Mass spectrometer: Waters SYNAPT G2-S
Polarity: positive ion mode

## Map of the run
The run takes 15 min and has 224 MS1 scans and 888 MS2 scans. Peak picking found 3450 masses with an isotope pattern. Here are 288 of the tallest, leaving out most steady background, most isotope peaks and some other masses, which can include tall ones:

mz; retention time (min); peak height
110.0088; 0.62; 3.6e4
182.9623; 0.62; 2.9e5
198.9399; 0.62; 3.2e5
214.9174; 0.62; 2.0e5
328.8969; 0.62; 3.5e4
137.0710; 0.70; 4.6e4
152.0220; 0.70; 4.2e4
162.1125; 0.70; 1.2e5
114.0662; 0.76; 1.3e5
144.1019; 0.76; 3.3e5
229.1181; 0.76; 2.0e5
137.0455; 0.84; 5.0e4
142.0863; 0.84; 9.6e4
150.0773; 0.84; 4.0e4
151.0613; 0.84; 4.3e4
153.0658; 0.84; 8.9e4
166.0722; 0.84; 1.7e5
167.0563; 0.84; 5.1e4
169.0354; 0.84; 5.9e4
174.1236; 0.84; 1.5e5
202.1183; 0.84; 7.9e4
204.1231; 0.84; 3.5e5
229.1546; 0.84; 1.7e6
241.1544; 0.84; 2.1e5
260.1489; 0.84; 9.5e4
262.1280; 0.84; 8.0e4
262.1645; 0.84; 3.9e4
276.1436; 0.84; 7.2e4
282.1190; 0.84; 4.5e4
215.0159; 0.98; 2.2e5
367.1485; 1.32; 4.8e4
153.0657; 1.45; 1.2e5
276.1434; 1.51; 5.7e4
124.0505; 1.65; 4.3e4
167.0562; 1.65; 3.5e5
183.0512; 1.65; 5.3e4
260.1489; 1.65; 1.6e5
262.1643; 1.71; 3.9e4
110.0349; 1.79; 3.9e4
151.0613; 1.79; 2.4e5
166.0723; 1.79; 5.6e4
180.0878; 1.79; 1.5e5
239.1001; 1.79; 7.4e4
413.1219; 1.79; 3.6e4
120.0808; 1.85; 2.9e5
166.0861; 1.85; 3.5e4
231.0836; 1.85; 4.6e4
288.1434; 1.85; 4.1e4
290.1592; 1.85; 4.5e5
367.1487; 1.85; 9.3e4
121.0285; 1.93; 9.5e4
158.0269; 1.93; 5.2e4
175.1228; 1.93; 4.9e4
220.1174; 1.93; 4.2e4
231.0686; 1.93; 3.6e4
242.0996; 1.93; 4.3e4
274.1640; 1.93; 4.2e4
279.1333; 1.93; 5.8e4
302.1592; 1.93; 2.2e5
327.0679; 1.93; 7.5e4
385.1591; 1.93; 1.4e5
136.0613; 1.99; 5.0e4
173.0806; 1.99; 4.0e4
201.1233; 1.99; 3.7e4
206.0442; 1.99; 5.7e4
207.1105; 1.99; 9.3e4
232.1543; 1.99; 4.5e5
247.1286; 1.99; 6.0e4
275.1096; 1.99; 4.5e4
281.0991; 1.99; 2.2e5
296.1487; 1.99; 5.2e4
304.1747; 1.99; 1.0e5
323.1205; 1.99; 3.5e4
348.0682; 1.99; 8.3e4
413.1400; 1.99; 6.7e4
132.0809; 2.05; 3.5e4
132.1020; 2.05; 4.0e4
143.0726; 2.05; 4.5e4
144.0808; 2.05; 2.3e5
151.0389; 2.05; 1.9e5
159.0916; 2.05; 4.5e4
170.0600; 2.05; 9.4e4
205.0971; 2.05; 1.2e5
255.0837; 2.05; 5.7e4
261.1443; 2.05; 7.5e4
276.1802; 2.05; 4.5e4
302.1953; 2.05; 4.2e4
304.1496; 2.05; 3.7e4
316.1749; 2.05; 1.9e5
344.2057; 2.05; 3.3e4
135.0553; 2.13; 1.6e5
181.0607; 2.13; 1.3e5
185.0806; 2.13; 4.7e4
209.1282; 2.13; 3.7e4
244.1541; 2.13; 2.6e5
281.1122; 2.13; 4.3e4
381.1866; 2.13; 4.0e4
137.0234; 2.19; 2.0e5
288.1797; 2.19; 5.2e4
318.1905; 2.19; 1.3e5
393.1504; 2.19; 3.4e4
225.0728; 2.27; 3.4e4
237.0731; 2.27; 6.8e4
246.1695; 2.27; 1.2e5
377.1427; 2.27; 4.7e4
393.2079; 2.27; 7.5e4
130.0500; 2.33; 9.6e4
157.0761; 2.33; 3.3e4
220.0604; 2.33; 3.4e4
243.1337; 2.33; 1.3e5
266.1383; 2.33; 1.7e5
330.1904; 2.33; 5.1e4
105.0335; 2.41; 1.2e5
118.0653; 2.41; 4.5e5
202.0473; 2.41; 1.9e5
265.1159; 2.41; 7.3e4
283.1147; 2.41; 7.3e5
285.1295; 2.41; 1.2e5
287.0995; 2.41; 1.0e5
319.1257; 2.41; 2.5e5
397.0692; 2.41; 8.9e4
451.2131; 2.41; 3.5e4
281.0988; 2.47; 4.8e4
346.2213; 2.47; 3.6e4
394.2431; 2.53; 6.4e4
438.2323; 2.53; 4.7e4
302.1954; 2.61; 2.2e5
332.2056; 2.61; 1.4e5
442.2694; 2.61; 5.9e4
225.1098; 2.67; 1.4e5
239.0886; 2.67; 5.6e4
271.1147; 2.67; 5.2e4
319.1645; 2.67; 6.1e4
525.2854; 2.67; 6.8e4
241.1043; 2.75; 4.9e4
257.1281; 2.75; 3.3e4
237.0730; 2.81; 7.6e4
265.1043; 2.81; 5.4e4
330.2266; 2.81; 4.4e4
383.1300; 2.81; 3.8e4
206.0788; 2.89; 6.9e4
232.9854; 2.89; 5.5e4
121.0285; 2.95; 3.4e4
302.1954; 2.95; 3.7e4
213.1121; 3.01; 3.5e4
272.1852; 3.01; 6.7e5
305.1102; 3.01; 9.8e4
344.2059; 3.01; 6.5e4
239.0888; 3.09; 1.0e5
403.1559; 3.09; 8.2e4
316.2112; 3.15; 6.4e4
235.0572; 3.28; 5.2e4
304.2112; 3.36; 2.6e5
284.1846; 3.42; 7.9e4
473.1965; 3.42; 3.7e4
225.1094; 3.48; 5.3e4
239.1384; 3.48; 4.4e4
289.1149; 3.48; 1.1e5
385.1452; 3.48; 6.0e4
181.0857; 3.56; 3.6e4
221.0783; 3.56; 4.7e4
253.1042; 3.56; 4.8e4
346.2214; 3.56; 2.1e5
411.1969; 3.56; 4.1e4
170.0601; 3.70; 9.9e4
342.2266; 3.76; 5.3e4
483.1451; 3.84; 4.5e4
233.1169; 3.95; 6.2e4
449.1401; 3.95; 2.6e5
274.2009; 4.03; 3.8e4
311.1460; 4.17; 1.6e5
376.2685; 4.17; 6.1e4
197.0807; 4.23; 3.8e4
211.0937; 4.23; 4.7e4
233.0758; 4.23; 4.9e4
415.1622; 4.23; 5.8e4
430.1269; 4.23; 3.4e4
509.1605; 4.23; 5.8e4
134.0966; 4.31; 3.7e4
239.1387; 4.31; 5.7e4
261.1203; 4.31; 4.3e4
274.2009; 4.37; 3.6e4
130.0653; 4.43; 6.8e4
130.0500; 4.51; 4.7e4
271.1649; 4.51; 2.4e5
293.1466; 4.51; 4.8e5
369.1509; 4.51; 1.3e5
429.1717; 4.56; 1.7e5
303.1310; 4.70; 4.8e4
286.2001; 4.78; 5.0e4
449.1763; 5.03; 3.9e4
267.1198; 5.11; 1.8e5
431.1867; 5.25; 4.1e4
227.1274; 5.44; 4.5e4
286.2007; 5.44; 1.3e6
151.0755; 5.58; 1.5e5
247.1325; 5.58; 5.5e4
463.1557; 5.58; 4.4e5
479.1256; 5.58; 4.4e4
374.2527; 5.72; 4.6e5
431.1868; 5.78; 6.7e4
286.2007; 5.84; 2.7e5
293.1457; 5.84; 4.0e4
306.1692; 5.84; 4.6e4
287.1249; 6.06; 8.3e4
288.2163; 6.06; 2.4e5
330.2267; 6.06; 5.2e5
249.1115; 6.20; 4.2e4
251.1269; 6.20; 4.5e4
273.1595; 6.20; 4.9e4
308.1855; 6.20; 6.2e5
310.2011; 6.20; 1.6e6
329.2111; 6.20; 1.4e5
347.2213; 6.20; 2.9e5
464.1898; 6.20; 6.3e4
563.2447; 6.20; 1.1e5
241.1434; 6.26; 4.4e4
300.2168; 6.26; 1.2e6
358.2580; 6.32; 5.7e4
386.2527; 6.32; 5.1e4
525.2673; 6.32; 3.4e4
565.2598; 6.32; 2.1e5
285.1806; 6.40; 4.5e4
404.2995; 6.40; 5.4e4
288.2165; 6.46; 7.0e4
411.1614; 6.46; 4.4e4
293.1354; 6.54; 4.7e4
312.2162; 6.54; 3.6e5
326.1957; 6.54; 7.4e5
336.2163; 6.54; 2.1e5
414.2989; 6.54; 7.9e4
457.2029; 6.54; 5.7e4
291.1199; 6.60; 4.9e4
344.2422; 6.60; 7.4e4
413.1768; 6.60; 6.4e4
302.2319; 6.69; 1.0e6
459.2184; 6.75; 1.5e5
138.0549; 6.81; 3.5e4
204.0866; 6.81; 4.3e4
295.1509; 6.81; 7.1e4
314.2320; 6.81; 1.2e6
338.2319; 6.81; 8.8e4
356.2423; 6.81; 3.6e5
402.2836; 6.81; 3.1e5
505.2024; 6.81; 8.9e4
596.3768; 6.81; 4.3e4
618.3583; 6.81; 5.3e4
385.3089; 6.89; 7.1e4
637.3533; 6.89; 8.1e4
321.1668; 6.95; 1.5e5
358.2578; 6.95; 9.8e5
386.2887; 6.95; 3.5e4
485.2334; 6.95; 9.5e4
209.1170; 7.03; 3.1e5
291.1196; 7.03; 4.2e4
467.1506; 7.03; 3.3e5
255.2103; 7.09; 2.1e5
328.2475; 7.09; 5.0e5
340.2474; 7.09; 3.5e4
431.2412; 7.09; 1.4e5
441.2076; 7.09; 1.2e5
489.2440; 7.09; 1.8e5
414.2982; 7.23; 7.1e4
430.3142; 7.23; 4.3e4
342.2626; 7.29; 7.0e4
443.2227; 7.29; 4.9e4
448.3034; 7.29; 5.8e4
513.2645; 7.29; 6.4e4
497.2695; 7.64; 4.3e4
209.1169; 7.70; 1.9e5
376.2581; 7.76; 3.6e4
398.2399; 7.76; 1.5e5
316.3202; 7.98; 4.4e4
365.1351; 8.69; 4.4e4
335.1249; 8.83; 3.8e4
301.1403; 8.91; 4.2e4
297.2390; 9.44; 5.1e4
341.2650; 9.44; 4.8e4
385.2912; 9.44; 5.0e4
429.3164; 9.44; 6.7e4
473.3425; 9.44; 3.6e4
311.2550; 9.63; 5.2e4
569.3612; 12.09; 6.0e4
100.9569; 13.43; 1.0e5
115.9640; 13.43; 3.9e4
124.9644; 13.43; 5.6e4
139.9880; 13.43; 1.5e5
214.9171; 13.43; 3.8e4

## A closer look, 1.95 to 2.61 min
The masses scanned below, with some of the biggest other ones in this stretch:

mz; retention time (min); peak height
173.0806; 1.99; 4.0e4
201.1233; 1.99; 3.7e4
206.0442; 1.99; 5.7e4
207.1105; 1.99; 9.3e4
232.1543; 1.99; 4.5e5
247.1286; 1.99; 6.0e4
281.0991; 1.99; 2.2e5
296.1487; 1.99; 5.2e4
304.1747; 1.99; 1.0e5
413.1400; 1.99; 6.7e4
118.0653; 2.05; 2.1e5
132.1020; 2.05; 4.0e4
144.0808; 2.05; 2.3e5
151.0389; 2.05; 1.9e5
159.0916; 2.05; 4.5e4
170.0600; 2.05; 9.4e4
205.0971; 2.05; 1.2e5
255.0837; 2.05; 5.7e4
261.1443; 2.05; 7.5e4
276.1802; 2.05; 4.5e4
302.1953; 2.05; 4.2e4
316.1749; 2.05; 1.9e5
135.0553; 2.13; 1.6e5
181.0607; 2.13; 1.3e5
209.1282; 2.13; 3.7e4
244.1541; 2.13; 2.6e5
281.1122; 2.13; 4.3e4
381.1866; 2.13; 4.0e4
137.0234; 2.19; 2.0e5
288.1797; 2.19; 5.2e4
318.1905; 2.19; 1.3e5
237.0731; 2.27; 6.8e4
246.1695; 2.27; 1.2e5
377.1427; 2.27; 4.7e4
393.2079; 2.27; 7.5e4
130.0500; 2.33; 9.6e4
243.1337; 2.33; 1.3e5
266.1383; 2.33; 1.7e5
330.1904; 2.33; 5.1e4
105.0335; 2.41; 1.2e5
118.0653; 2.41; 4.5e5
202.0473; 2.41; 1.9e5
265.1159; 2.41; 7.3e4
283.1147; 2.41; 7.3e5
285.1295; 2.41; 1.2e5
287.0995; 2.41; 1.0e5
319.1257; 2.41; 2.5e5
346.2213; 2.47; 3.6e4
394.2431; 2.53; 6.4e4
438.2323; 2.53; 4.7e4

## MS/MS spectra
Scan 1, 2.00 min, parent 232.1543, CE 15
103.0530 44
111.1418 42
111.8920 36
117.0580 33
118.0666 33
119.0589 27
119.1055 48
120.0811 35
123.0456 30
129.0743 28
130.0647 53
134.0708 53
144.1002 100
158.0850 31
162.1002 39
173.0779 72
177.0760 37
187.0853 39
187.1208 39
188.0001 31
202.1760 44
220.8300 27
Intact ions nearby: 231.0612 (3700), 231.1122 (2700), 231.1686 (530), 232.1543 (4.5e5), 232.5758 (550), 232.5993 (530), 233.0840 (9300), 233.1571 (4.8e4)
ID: Best ion formula, uncertain: C11H22NO4+. A better scan would help confirm this. Much of the strong signal is not assigned to this ion.

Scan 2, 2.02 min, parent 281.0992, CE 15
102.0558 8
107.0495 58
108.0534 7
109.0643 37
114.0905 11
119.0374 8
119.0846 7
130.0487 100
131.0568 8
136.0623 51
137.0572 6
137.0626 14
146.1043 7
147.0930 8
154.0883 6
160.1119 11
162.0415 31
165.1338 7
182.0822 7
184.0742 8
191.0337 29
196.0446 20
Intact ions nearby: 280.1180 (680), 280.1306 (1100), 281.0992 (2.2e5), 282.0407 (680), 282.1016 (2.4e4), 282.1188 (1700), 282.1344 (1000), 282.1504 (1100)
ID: Likely formula C10H12N6O4 ([M+H]+, ion C10H13N6O4+). A better scan would help confirm this. Confidence 0.73.
Possible structures for C10H12N6O4 [M+H]+ (probability):
  3-hydroxy-2-(7H-purin-6-ylcarbamoylamino)butanoic acid, CC(O)C(NC(=O)Nc1ncnc2nc[nH]c12)C(=O)O (0.15)
  something else (0.85)
Peak formulas, by exact mass:
  m/z 102.0558 C4H8NO2+
  m/z 136.0623 C5H6N5+
  m/z 162.0415 C6H4N5O+

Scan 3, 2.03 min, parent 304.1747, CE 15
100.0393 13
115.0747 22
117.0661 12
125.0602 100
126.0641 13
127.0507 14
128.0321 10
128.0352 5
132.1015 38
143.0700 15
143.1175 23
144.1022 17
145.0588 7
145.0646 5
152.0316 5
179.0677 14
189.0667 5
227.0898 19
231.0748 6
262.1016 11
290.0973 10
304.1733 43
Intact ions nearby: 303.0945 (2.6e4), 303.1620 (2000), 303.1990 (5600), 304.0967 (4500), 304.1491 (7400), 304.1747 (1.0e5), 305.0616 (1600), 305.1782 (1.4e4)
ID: Probably CAR 7:1;O2, C14H25NO6, as [M+H]+. A better scan would help confirm this. Confidence 0.71.
Peak formulas, by exact mass:
  m/z 100.0393 C4H6NO2+
  m/z 115.0747 C6H11O2+
  m/z 125.0602 C7H9O2+
  m/z 128.0352 C5H6NO3+
  m/z 132.1015 C6H14NO2+
  m/z 143.0700 C7H11O3+
  m/z 144.1022 C7H14NO2+
  m/z 145.0646 C10H9O+
  m/z 227.0898 C11H15O5+
  m/z 304.1733 C14H26NO6+ precursor

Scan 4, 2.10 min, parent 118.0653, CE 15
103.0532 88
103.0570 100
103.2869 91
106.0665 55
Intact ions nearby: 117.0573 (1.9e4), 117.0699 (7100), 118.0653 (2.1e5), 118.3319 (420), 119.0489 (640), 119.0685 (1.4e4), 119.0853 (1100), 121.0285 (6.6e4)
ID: Elutes with scan 1, which has this ion among its fragments, so it may be a piece broken off in the ion source. Without that clue: Best ion formula, uncertain: C8H8N+.

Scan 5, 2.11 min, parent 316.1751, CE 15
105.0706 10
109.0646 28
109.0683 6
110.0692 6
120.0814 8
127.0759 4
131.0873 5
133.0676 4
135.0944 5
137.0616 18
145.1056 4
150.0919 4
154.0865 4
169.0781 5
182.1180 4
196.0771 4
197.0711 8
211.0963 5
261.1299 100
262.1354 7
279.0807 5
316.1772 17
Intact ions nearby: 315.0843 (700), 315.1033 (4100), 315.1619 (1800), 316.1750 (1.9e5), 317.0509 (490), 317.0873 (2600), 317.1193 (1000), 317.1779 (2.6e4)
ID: Best ion formula, uncertain: C15H26NO6+. A better scan would help confirm this. Much of the strong signal is not assigned to this ion.

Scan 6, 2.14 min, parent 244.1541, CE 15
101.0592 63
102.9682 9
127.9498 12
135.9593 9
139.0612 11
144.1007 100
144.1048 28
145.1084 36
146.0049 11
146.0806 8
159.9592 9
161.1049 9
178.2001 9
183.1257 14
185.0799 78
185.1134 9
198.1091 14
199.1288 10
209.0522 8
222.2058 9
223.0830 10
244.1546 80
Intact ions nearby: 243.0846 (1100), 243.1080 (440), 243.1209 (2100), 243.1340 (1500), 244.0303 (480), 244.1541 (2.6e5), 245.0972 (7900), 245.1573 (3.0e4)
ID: Best ion formula, uncertain: C12H22NO4+. Confidence 0.60.
Peak formulas, by exact mass:
  m/z 101.0592 C5H9O2+
  m/z 144.1007 C7H14NO2+
  m/z 146.0806 C6H12NO3+
  m/z 185.0799 C9H13O4+
  m/z 244.1546 C12H22NO4+ precursor

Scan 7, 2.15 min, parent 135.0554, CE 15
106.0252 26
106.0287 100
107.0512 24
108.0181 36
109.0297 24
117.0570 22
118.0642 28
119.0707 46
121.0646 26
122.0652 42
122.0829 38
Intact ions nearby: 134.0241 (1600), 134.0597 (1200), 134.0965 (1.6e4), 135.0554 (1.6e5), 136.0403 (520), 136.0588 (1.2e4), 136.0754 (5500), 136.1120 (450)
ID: Ion formula C7H7N2O+; adduct and structure open. A better scan would help confirm this. Much of the strong signal is not assigned to this ion.

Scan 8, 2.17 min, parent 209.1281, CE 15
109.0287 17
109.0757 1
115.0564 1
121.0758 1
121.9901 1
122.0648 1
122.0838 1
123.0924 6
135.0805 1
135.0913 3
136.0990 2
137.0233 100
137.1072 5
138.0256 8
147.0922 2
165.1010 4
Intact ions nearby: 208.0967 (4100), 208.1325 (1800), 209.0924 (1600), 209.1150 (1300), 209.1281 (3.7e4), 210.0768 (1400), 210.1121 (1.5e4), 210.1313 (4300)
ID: Best ion formula, uncertain: C11H17N2O2+. The call may need more than this one scan. Much of the strong signal is not assigned to this ion.

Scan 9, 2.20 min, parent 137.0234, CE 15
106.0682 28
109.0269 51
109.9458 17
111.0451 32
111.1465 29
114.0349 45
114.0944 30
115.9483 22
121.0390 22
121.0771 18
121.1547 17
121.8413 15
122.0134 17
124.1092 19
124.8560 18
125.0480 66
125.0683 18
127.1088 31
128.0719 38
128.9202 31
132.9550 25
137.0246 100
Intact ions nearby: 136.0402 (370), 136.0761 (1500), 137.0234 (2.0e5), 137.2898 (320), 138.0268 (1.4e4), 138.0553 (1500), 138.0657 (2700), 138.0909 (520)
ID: No annotation.

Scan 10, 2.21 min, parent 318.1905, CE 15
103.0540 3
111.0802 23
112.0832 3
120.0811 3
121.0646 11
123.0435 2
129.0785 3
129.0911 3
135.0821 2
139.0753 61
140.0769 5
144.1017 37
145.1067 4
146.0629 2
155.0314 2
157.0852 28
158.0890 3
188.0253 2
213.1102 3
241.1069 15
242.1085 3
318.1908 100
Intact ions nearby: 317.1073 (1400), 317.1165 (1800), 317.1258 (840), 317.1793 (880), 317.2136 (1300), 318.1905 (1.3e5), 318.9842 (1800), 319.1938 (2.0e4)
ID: Probably CAR 8:1;O2, C15H27NO6, as [M+H]+. Confidence 0.76.
Peak formulas, by exact mass:
  m/z 103.0540 C8H7+
  m/z 111.0802 C7H11O+
  m/z 120.0811 C8H10N+
  m/z 121.0646 C8H9O+
  m/z 129.0911 C7H13O2+
  m/z 139.0753 C8H11O2+
  m/z 144.1017 C7H14NO2+
  m/z 157.0852 C8H13O3+
  m/z 241.1069 C12H17O5+
  m/z 318.1908 C15H28NO6+ precursor

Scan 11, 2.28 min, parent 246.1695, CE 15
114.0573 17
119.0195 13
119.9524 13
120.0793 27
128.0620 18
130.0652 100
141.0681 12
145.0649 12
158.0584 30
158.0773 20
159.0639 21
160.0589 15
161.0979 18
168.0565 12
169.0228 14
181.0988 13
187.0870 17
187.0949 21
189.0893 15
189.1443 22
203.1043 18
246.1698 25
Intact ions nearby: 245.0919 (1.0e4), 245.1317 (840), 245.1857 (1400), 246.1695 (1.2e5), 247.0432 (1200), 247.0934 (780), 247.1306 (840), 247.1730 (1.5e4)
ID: Best ion formula, uncertain: C12H24NO4+. A better scan would help confirm this.

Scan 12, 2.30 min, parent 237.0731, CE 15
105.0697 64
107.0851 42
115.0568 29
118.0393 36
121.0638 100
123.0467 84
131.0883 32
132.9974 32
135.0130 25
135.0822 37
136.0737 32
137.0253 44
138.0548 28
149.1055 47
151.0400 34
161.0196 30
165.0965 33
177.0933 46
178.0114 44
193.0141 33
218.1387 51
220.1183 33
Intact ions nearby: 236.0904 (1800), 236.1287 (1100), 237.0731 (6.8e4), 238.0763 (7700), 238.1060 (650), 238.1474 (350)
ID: Unknown.

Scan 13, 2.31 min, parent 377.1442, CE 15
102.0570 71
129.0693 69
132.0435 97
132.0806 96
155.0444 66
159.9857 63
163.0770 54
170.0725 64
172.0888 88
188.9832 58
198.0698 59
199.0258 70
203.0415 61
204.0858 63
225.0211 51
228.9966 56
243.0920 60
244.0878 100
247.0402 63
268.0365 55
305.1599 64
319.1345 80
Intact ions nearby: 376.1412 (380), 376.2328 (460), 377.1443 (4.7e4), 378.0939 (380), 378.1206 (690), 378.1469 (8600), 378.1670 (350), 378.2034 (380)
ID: [M+H]+ of C17H20N4O6, probably Riboflavin, Cc1cc2nc3c(=O)[nH]c(=O)nc-3n(CC(O)C(O)C(O)CO)c2cc1C. Confidence 0.70. Likely class: Pteridines and derivatives. A better scan would help confirm this.
Possible structures for C17H20N4O6 [M+H]+ (probability):
  Riboflavin, Cc1cc2nc3c(=O)[nH]c(=O)nc-3n(CC(O)C(O)C(O)CO)c2cc1C (0.70)
  Cc1cc2nc(-c3nnco3)c(=O)n(CC(O)C(O)C(O)CO)c2cc1C (0.06)
  Cc1cc2nc3[nH]c(=O)n(CC(O)C(O)C(O)CO)c(=O)c3nc2cc1C (0.05)
  Cc1cccc2c1nc1c(=O)n(C)c(=O)nc-1n2CC(O)C(O)C(O)CO (0.03)
  something else (0.16)
Peak formulas, by exact mass:
  m/z 129.0693 C10H9+
  m/z 132.0435 C8H6NO+
  m/z 132.0806 C9H10N+
  m/z 155.0444 C6H7N2O3+
  m/z 170.0725 C10H8N3+
  m/z 203.0415 C5H7N4O5+
  m/z 204.0858 C8H14NO5+
  m/z 244.0878 C16H10N3+
  m/z 305.1599 C15H21N4O3+

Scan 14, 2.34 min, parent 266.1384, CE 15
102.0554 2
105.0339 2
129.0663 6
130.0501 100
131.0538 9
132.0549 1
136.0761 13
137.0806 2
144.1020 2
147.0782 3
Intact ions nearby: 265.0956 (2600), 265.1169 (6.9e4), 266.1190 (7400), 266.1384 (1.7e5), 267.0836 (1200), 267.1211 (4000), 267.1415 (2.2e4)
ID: Best ion formula, uncertain: C14H20NO4+. A better scan would help confirm this. Confidence 0.79.
Peak formulas, by exact mass:
  m/z 130.0501 C5H8NO3+
  m/z 136.0761 C8H10NO+

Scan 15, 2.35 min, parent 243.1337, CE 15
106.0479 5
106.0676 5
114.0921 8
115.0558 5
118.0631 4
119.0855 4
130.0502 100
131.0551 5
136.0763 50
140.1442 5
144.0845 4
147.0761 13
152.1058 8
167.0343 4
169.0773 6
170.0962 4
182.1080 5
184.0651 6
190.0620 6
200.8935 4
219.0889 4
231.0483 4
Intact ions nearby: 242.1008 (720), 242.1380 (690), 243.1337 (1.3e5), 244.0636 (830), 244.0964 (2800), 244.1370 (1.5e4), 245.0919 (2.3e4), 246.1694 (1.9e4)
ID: Best ion formula, uncertain: C11H19N2O4+. Confidence 0.54. Likely class: Carboxylic acids and derivatives.
Peak formulas, by exact mass:
  m/z 114.0921 C6H12NO+
  m/z 115.0558 C9H7+
  m/z 119.0855 C9H11+
  m/z 130.0502 C5H8NO3+
  m/z 136.0763 C8H10NO+
  m/z 140.1442 C9H18N+
  m/z 147.0761 C5H11N2O3+
  m/z 152.1058 C9H14NO+

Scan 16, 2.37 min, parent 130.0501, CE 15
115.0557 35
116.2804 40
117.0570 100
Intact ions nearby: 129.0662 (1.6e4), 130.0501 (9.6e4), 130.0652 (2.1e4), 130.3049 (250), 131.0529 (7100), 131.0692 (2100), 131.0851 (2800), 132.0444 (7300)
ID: Elutes with scan 14, which has this ion among its fragments, so it may be a piece formed before the scan. Without that clue: Best ion formula, uncertain: C5H8NO3+. A better scan would help confirm this. Much of the strong signal is not assigned to this ion.

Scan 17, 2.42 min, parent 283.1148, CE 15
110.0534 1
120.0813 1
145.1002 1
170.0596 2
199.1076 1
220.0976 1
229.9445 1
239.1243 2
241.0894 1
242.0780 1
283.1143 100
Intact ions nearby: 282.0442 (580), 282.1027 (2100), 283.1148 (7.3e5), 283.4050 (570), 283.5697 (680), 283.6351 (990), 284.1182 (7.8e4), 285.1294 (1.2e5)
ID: Neutral losses: CO2 to 239.1243. Fragments with one fitting formula: 120.0813 C8H10N+.

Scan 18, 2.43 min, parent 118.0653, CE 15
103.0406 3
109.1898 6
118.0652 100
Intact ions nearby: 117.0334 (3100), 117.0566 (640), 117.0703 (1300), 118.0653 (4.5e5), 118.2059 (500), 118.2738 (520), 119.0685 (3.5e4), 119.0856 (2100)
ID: Best ion formula, uncertain: C8H8N+. A better scan would help confirm this.

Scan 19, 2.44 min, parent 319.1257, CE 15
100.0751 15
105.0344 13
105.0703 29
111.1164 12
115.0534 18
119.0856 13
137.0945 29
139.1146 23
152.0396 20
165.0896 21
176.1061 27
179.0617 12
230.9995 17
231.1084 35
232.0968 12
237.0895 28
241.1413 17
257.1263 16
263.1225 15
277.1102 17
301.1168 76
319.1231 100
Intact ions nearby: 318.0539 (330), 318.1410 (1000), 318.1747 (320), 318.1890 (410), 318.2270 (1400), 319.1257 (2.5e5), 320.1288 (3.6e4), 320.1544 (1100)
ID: Ranked ion formulas (unconfirmed): C14H20N2NaO5+, score 0.09. Neutral losses: H2O to 301.1168. Fragments with one fitting formula: 119.0856 C9H11+, 111.1164 C8H15+, 105.0703 C8H9+.

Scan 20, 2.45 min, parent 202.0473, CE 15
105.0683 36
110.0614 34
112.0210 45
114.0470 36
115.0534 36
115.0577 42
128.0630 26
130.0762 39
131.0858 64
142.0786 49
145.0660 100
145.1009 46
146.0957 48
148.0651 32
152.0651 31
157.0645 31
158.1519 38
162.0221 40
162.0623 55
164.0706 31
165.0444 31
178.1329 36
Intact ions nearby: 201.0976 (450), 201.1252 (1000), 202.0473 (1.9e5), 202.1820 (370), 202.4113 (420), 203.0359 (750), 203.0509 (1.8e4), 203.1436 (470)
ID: Ion formula C9H9NNaO3+; adduct and structure open. This ion alone may not settle the call. Much of the strong signal is not assigned to this ion.

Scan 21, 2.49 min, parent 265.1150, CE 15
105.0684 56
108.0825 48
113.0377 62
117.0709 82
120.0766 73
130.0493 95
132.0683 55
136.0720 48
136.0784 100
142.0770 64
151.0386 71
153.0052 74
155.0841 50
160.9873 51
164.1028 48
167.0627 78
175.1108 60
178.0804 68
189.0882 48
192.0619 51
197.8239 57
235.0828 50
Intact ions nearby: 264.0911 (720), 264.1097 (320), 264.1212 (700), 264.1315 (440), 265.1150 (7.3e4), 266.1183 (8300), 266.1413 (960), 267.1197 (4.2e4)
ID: Comes out with scan 15, and the two masses fit one molecule, C11H18N2O4, as [M+H]+ there and [M+Na]+ here. That would make the ion C11H18N2NaO4+.
Peak formulas, by exact mass:
  m/z 113.0377 C9H5+
  m/z 117.0709 C9H9+
  m/z 130.0493 C5H8NO3+
  m/z 151.0386 C8H7O3+
  m/z 175.1108 C10H16NaO+
  m/z 192.0619 C8H11NNaO3+

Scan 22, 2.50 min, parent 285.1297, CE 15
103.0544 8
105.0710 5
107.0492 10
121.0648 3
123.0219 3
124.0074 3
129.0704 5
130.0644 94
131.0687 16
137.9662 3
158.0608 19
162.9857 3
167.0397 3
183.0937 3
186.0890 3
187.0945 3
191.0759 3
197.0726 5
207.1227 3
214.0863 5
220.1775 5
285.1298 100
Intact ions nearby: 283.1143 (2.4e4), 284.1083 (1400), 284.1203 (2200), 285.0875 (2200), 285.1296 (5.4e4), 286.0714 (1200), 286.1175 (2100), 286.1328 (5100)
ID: Fragments with one fitting formula: 105.0710 C8H9+, 103.0544 C8H7+.

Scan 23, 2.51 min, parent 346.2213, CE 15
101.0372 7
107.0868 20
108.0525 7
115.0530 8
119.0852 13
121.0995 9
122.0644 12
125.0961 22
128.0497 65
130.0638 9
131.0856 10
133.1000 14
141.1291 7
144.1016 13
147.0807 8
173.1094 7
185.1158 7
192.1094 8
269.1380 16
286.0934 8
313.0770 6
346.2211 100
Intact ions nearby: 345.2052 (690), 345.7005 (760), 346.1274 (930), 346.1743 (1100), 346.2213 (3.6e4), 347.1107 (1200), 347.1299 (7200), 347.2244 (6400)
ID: Best ion formula, uncertain: C17H32NO6+. The call may need more than this one scan. Confidence 0.68.
Peak formulas, by exact mass:
  m/z 107.0868 C8H11+
  m/z 115.0530 C9H7+
  m/z 119.0852 C9H11+
  m/z 125.0961 C8H13O+
  m/z 128.0497 C9H6N+
  m/z 131.0856 C10H11+
  m/z 133.1000 C10H13+
  m/z 144.1016 C7H14NO2+
  m/z 147.0807 C10H11O+
  m/z 185.1158 C10H17O3+
  m/z 269.1380 C14H21O5+
  m/z 346.2211 C17H32NO6+ precursor

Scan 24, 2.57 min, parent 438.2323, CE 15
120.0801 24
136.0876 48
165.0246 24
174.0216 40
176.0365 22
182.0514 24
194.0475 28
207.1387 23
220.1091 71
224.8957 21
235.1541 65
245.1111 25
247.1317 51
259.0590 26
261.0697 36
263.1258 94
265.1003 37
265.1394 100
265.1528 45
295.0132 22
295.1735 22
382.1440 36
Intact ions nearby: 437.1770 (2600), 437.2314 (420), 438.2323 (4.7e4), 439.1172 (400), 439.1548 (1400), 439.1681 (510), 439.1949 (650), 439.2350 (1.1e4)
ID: Neutral losses: C8H13NO5 to 235.1541.

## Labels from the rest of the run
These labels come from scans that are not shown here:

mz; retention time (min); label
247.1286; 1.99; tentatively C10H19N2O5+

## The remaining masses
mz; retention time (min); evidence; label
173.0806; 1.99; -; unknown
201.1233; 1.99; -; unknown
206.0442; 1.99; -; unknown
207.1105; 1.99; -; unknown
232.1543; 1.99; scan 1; tentatively C11H22NO4+ (the spectrum may be mixed)
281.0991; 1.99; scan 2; probably C10H12N6O4 [M+H]+
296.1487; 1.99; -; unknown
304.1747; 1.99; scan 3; likely CAR 7:1;O2, C14H25NO6 [M+H]+
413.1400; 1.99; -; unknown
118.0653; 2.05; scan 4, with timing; C8H8N+, probably an in-source fragment of the molecule that gives 232.1543 (tentatively C11H22NO4+)
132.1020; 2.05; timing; probably an in-source fragment of the molecule that gives 304.1747 (likely CAR 7:1;O2)
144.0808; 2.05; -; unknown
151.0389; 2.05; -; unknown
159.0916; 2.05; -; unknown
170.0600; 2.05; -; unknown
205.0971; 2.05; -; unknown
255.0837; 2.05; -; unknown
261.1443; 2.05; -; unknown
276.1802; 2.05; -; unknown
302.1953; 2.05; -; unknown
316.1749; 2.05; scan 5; tentatively C15H26NO6+ (the spectrum may be mixed)
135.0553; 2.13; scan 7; probably C7H7N2O+ (the spectrum may be mixed)
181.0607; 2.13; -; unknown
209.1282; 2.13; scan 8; tentatively C11H17N2O2+ (the spectrum may be mixed)
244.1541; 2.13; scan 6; tentatively C12H22NO4+
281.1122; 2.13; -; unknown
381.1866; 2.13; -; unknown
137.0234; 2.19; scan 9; unknown
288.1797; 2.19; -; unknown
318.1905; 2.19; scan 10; likely CAR 8:1;O2, C15H27NO6 [M+H]+
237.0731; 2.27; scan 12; unknown
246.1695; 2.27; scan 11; tentatively C12H24NO4+
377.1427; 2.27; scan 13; likely Riboflavin, C17H20N4O6 [M+H]+
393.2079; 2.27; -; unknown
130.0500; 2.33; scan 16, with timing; C5H8NO3+, probably an in-source fragment of the molecule that gives 266.1383 (tentatively C14H20NO4+)
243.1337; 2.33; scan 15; tentatively C11H19N2O4+
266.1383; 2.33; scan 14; tentatively C14H20NO4+
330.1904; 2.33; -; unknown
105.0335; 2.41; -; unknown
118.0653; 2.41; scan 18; tentatively C8H8N+
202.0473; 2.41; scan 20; probably C9H9NNaO3+ (the spectrum may be mixed)
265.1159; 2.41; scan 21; probably C11H18N2O4 [M+Na]+
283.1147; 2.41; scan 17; unknown
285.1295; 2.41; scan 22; unknown
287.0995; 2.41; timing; probably [M+2Na-H]+ of the molecule that gives 265.1159 (C11H18N2O4)
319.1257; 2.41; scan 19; unknown
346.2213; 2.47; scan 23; tentatively C17H32NO6+
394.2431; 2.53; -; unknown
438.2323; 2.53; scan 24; unknown

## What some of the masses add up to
- At 1.99 min, 2 masses probably come from one molecule, likely CAR 7:1;O2 (C14H25NO6): 304.1747 [M+H]+ and 132.1020 fragment.
- At 2.41 min, 2 masses probably come from one molecule, C11H18N2O4: 265.1159 [M+Na]+ and 287.0995 [M+2Na-H]+.